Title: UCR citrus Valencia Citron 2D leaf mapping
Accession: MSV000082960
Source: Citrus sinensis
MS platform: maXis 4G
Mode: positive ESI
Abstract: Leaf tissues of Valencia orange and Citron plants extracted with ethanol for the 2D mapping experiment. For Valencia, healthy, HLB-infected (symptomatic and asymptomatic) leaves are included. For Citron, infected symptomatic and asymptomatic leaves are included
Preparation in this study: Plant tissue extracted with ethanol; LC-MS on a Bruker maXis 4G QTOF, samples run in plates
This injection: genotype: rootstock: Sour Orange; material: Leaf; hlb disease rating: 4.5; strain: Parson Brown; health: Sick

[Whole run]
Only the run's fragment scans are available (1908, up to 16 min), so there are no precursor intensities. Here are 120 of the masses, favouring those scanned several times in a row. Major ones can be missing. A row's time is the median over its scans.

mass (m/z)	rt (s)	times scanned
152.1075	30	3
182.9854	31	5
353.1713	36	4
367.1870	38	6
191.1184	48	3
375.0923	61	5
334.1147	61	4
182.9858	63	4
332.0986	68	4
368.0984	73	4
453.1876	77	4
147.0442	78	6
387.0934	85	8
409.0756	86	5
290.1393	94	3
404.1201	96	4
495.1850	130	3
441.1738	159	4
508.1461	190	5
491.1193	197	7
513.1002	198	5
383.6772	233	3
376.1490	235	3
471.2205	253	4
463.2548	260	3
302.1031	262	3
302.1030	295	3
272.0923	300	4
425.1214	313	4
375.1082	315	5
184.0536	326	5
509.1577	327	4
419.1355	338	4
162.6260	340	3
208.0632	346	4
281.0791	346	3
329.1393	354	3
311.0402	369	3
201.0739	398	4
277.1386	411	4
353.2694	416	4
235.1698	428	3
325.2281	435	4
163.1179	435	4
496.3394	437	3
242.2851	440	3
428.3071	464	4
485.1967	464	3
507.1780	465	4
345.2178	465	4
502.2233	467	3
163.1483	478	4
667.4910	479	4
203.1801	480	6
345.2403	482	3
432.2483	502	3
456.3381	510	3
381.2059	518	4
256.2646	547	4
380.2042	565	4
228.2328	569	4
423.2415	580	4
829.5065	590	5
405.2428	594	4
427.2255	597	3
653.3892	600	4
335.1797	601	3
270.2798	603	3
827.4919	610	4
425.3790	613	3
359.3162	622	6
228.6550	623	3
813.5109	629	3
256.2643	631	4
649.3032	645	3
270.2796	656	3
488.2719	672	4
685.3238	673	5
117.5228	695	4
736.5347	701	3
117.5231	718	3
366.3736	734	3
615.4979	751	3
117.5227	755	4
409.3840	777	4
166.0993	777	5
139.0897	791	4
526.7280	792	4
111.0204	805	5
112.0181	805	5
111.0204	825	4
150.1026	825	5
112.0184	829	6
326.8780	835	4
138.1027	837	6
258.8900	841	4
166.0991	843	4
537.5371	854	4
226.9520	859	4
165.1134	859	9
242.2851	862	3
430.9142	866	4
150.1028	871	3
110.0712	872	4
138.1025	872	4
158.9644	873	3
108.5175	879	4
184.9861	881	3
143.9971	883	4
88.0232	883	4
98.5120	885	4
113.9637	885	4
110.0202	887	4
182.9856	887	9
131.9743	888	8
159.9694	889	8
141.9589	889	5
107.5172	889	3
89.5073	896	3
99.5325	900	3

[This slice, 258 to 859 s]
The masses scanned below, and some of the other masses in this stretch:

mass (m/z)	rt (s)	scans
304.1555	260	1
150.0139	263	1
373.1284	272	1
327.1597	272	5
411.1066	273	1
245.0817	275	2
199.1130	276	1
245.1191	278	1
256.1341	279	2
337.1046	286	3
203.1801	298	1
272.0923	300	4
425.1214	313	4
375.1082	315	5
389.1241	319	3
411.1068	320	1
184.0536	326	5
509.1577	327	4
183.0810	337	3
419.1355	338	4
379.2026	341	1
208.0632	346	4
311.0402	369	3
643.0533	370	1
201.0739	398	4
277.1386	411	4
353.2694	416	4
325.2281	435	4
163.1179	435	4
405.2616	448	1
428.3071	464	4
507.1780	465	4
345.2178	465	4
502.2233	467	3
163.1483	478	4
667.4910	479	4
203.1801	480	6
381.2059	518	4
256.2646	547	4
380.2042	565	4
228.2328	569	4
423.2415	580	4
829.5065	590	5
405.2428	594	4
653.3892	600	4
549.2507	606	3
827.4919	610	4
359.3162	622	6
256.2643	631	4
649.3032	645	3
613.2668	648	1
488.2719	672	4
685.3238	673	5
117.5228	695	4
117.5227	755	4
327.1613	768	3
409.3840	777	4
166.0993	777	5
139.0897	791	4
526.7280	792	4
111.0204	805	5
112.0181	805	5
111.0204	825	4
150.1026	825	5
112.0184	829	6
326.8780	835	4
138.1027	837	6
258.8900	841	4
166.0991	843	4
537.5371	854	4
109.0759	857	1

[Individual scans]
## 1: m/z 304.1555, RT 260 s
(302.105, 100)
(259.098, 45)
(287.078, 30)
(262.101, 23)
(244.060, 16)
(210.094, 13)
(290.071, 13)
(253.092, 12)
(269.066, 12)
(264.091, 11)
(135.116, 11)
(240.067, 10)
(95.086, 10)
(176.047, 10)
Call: Best ion formula, uncertain: C17H22NO4+. A better scan would help confirm this. Some main peaks are unassigned, so the spectrum may be mixed.

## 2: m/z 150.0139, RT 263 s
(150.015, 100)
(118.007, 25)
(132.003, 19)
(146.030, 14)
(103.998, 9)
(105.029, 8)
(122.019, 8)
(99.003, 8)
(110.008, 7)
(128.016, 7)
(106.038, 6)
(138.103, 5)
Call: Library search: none. No confident formula. Precursor loses H2O to 132.003, CO to 122.019.

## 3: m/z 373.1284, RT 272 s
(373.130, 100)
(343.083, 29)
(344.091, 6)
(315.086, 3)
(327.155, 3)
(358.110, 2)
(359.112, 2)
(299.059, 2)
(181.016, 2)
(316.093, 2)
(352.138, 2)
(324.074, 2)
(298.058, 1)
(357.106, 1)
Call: Likely formula C20H20O7 ([M+H]+, ion C20H21O7+). Estimated probability 0.89.
Peak formulas, by exact mass: 315.086 = C17H15O6+ | 343.083 = C18H15O7+ | 359.112 = C19H19O7+ | 373.130 = precursor

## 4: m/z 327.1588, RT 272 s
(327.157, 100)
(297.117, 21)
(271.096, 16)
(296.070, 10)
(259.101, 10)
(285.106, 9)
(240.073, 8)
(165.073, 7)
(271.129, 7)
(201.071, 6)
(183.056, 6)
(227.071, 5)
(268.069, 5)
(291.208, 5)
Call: Best ion formula, uncertain: C20H23O4+.

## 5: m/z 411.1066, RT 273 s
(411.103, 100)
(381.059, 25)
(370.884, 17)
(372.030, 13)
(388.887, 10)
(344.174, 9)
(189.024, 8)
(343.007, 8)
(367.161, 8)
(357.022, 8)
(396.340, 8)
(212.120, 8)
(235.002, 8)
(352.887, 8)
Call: Best ion formula, uncertain: C20H20NaO8+. A better scan would help confirm this.

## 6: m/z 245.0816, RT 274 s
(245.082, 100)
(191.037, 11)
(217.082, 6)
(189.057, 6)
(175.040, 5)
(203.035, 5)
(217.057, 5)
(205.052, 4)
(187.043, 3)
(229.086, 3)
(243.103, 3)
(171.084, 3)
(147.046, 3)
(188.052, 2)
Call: Ion formula C14H13O4+; adduct and structure open.

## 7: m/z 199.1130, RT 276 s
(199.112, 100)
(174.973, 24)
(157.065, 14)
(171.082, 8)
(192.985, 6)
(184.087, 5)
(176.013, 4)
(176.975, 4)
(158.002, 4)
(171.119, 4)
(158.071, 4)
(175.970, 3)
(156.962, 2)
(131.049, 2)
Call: Ion formula C14H15O+; adduct and structure open. A better scan would help confirm this.

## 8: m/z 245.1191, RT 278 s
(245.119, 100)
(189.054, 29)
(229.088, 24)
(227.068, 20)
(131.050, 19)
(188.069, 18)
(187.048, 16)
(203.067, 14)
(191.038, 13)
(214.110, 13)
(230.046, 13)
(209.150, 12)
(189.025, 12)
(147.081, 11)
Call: Best ion formula, uncertain: C15H17O3+. A better scan would help confirm this.

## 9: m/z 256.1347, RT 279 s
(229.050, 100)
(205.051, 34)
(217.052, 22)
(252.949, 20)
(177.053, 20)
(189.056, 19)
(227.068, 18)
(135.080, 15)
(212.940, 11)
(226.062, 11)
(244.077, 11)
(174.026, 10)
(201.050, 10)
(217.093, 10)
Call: Ion formula C16H18NO2+; adduct and structure open. A better scan would help confirm this. Some main peaks are unassigned, so the spectrum may be mixed.

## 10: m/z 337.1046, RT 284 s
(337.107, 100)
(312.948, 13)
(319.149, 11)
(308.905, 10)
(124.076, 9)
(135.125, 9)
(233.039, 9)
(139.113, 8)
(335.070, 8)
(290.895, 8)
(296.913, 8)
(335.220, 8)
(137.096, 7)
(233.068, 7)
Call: Best ion formula, uncertain: C18H18NaO5+. This ion alone may not settle the call.

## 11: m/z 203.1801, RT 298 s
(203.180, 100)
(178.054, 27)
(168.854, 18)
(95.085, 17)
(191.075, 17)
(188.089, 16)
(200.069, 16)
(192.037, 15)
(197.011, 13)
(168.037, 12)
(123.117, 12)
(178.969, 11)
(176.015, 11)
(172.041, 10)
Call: Ion formula C15H23+; adduct and structure open. A better scan would help confirm this. Some main peaks are unassigned, so the spectrum may be mixed.

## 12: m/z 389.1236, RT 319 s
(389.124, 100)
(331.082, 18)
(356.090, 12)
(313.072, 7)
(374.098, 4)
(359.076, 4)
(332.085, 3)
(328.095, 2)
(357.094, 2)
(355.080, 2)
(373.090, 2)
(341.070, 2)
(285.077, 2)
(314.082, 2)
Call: Level 3: C20H20O8 | [M+H]+ | Artemetin or isomer | COc1ccc(-c2oc3cc(OC)c(OC)c(O)c3c(=O)c2OC)cc1OC.
Peak formulas, by exact mass: 285.077 = C16H13O5+ | 313.072 = C17H13O6+ | 331.082 = C17H15O7+ | 355.080 = C19H15O7+ | 359.076 = C18H15O8+ | 373.090 = C19H17O8+ | 389.124 = precursor

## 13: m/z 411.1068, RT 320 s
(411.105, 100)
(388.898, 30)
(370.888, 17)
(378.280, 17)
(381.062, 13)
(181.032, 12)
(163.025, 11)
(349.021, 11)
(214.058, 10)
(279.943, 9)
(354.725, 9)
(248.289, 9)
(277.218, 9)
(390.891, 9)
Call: Elutes with scan 12, and together they fit one molecule, C20H20O8, as [M+H]+ there and [M+Na]+ here. The ion is then C20H20NaO8+.

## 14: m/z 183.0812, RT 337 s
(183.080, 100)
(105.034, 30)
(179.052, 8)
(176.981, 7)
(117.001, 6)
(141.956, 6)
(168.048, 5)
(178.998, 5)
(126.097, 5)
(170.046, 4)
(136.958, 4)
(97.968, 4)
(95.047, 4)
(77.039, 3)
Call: [M+H]+ of C13H10O; best candidate, uncertain: Benzophenone, O=C(c1ccccc1)c1ccccc1.

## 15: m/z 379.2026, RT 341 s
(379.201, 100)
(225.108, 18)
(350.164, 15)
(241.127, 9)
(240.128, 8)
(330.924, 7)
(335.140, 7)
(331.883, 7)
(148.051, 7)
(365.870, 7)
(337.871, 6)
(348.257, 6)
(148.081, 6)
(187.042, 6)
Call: Best ion formula, uncertain: C23H27N2O3+. A better scan would help confirm this.

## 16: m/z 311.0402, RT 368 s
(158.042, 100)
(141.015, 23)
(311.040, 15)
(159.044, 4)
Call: [M+H]+ of C14H9ClF2N2O2: Diflubenzuron, O=C(NC(=O)c1c(F)cccc1F)Nc1ccc(Cl)cc1. Estimated probability 0.93. Class: Benzene and substituted derivatives.
Structure candidates for C14H9ClF2N2O2 [M+H]+, most likely first: Diflubenzuron, O=C(NC(=O)c1c(F)cccc1F)Nc1ccc(Cl)cc1, p=93% | something else, p=7%

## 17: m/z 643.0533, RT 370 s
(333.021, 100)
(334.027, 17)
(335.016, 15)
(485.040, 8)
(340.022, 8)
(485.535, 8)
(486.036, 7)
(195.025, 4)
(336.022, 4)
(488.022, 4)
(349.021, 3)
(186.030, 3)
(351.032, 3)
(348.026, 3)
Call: Appears at about the same time as scan 16, and together they fit one molecule, C14H9ClF2N2O2, as [M+H]+ there and [2M+Na]+ here. Likely Diflubenzuron, O=C(NC(=O)c1c(F)cccc1F)Nc1ccc(Cl)cc1 (C14H9ClF2N2O2, [2M+Na]+). Estimated probability 0.86. Class: Benzene and substituted derivatives. This ion alone may not settle the call.

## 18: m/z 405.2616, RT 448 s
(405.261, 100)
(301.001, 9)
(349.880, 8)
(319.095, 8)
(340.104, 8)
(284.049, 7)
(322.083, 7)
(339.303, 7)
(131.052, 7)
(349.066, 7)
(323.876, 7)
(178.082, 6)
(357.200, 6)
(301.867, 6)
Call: Best ion formula, uncertain: C22H38NaO5+. This ion alone may not settle the call.

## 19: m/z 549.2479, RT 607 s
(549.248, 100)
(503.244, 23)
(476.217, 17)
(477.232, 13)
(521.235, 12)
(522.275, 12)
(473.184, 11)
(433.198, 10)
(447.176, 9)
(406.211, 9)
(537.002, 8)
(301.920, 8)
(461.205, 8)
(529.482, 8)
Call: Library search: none. No confident formula. Precursor loses CH2O2 to 503.244.

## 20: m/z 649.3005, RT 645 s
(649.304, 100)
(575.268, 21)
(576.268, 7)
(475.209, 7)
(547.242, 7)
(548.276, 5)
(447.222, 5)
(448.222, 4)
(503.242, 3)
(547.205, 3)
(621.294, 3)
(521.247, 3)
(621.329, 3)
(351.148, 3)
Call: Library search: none. No confident formula. Precursor loses C6H10O4 to 503.242.

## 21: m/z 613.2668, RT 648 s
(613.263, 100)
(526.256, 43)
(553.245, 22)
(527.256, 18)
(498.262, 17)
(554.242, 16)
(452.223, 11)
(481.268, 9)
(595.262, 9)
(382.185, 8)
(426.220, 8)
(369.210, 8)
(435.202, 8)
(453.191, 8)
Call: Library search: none. No confident formula. Precursor loses C2H4O2 to 553.245.

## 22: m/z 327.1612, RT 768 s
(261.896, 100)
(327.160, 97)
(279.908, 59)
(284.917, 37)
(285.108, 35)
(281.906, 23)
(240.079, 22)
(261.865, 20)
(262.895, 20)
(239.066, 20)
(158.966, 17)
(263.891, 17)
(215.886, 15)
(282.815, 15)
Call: Best ion formula, uncertain: C20H23O4+. A better scan would help confirm this. Some main peaks are unassigned, so the spectrum may be mixed.

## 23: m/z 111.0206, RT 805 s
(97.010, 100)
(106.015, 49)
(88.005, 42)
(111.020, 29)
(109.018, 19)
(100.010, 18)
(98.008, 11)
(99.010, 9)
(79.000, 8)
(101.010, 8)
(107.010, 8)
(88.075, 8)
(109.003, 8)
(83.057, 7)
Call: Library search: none. No confident formula.

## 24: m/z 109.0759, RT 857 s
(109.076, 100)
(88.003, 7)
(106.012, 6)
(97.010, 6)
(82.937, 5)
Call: Best ion formula, uncertain: C6H9N2+.

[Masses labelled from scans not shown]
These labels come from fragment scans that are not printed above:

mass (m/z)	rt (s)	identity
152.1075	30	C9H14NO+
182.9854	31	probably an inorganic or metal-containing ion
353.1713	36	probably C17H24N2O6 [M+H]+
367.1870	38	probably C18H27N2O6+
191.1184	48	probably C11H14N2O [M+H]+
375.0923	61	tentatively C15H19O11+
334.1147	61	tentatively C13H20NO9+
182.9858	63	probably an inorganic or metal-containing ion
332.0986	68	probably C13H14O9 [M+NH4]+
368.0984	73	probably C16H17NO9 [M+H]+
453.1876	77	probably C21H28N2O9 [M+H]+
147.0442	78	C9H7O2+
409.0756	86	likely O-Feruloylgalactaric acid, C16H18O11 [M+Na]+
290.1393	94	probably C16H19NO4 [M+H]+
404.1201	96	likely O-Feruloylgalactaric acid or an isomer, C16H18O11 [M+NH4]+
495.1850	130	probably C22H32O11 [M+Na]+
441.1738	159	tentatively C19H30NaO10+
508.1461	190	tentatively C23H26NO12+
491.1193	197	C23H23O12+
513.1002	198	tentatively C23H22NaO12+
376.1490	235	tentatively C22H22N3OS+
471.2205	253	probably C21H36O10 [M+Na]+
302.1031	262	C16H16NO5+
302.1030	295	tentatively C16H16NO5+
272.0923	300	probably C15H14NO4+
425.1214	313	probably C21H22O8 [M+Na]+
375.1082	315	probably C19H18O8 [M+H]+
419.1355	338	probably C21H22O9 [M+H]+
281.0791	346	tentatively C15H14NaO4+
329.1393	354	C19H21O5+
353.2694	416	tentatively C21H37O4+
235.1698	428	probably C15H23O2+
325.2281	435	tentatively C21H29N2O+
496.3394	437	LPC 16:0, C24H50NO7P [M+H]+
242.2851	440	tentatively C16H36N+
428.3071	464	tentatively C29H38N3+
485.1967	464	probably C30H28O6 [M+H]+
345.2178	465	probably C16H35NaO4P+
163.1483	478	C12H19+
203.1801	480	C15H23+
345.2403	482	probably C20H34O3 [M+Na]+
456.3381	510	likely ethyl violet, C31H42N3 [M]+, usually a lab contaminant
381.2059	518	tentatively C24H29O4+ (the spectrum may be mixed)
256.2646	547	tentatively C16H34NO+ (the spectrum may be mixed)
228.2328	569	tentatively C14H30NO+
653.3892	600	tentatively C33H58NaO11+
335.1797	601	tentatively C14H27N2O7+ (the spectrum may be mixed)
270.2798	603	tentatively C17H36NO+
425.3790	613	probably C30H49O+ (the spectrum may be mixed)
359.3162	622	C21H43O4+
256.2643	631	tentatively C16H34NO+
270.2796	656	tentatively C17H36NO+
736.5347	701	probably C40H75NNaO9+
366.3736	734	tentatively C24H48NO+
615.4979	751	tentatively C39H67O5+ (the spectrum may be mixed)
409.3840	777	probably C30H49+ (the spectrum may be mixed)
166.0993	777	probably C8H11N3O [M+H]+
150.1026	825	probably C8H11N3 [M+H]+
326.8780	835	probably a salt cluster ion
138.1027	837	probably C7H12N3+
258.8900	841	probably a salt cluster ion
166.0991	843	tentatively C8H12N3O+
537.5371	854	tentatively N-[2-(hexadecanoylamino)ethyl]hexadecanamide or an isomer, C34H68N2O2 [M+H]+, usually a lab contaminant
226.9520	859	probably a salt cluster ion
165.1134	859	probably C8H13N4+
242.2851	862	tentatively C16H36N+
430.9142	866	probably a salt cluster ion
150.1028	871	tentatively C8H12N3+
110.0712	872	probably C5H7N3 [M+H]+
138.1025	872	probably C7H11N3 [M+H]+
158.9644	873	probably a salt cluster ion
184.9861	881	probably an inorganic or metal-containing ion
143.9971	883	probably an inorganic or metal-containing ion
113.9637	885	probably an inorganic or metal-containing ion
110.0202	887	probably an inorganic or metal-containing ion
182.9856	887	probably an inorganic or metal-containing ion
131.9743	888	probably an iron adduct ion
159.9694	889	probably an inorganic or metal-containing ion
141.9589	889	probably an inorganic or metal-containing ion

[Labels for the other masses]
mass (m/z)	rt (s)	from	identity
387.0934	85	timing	probably [M+H]+ of the molecule that gives 409.0756 (likely O-Feruloylgalactaric acid)
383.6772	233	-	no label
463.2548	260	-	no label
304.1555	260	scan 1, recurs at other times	tentatively C17H22NO4+ (the spectrum may be mixed) (perhaps background, or a peak's tail)
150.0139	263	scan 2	no label
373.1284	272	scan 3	probably C20H20O7 [M+H]+
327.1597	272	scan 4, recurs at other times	tentatively C20H23O4+ (perhaps background, or a peak's tail)
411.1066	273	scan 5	tentatively C20H20NaO8+
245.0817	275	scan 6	probably C14H13O4+
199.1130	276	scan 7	probably C14H15O+
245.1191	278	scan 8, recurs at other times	tentatively C15H17O3+ (perhaps background, or a peak's tail)
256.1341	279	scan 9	probably C16H18NO2+ (the spectrum may be mixed)
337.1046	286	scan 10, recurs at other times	tentatively C18H18NaO5+ (perhaps background, or a peak's tail)
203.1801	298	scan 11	probably C15H23+ (the spectrum may be mixed)
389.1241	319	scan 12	tentatively Artemetin or an isomer, C20H20O8 [M+H]+
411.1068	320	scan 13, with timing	probably [M+Na]+ of the molecule that gives 389.1241 (tentatively Artemetin or an isomer)
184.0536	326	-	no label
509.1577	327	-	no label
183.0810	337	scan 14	tentatively Benzophenone, C13H10O [M+H]+, usually a lab contaminant
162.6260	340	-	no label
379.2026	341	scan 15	tentatively C23H27N2O3+
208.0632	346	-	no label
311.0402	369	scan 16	Diflubenzuron, C14H9ClF2N2O2 [M+H]+
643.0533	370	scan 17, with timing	probably [2M+Na]+ of the molecule that gives 311.0402 (Diflubenzuron)
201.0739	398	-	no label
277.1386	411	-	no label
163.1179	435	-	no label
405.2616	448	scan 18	tentatively C22H38NaO5+
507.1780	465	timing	probably [M+Na]+ of the molecule that gives 485.1967 (C30H28O6)
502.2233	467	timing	probably [M+NH4]+ of the molecule that gives 485.1967 (C30H28O6)
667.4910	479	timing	probably [2M+Na]+ of the molecule that gives 345.2403 (C20H34O3)
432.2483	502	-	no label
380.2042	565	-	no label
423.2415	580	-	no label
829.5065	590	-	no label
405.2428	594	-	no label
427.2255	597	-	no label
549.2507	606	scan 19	no label
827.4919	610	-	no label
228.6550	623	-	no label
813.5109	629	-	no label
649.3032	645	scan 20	no label
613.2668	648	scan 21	no label
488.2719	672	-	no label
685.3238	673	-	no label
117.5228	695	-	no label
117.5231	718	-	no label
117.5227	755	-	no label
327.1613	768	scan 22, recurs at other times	tentatively C20H23O4+ (the spectrum may be mixed) (perhaps background, or a peak's tail)
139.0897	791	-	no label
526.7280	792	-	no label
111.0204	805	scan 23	no label
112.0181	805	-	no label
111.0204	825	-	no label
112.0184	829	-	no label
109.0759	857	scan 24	tentatively C6H9N2+
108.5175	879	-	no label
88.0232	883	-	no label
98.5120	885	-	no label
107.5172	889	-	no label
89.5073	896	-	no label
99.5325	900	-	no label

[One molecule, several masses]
- At 86 s, 2 masses probably come from one molecule, likely O-Feruloylgalactaric acid (C16H18O11): 409.0756 [M+Na]+ and 387.0934 [M+H]+.
- At 319 s, 2 masses probably come from one molecule, tentatively Artemetin or an isomer (C20H20O8): 389.1241 [M+H]+ and 411.1068 [M+Na]+.
- At 369 s, 2 masses probably come from one molecule, Diflubenzuron (C14H9ClF2N2O2): 311.0402 [M+H]+ and 643.0533 [2M+Na]+.
- At 464 s, 3 masses probably come from one molecule, C30H28O6: 485.1967 [M+H]+, 507.1780 [M+Na]+ and 502.2233 [M+NH4]+.
- At 482 s, 2 masses probably come from one molecule, C20H34O3: 345.2403 [M+Na]+ and 667.4910 [2M+Na]+.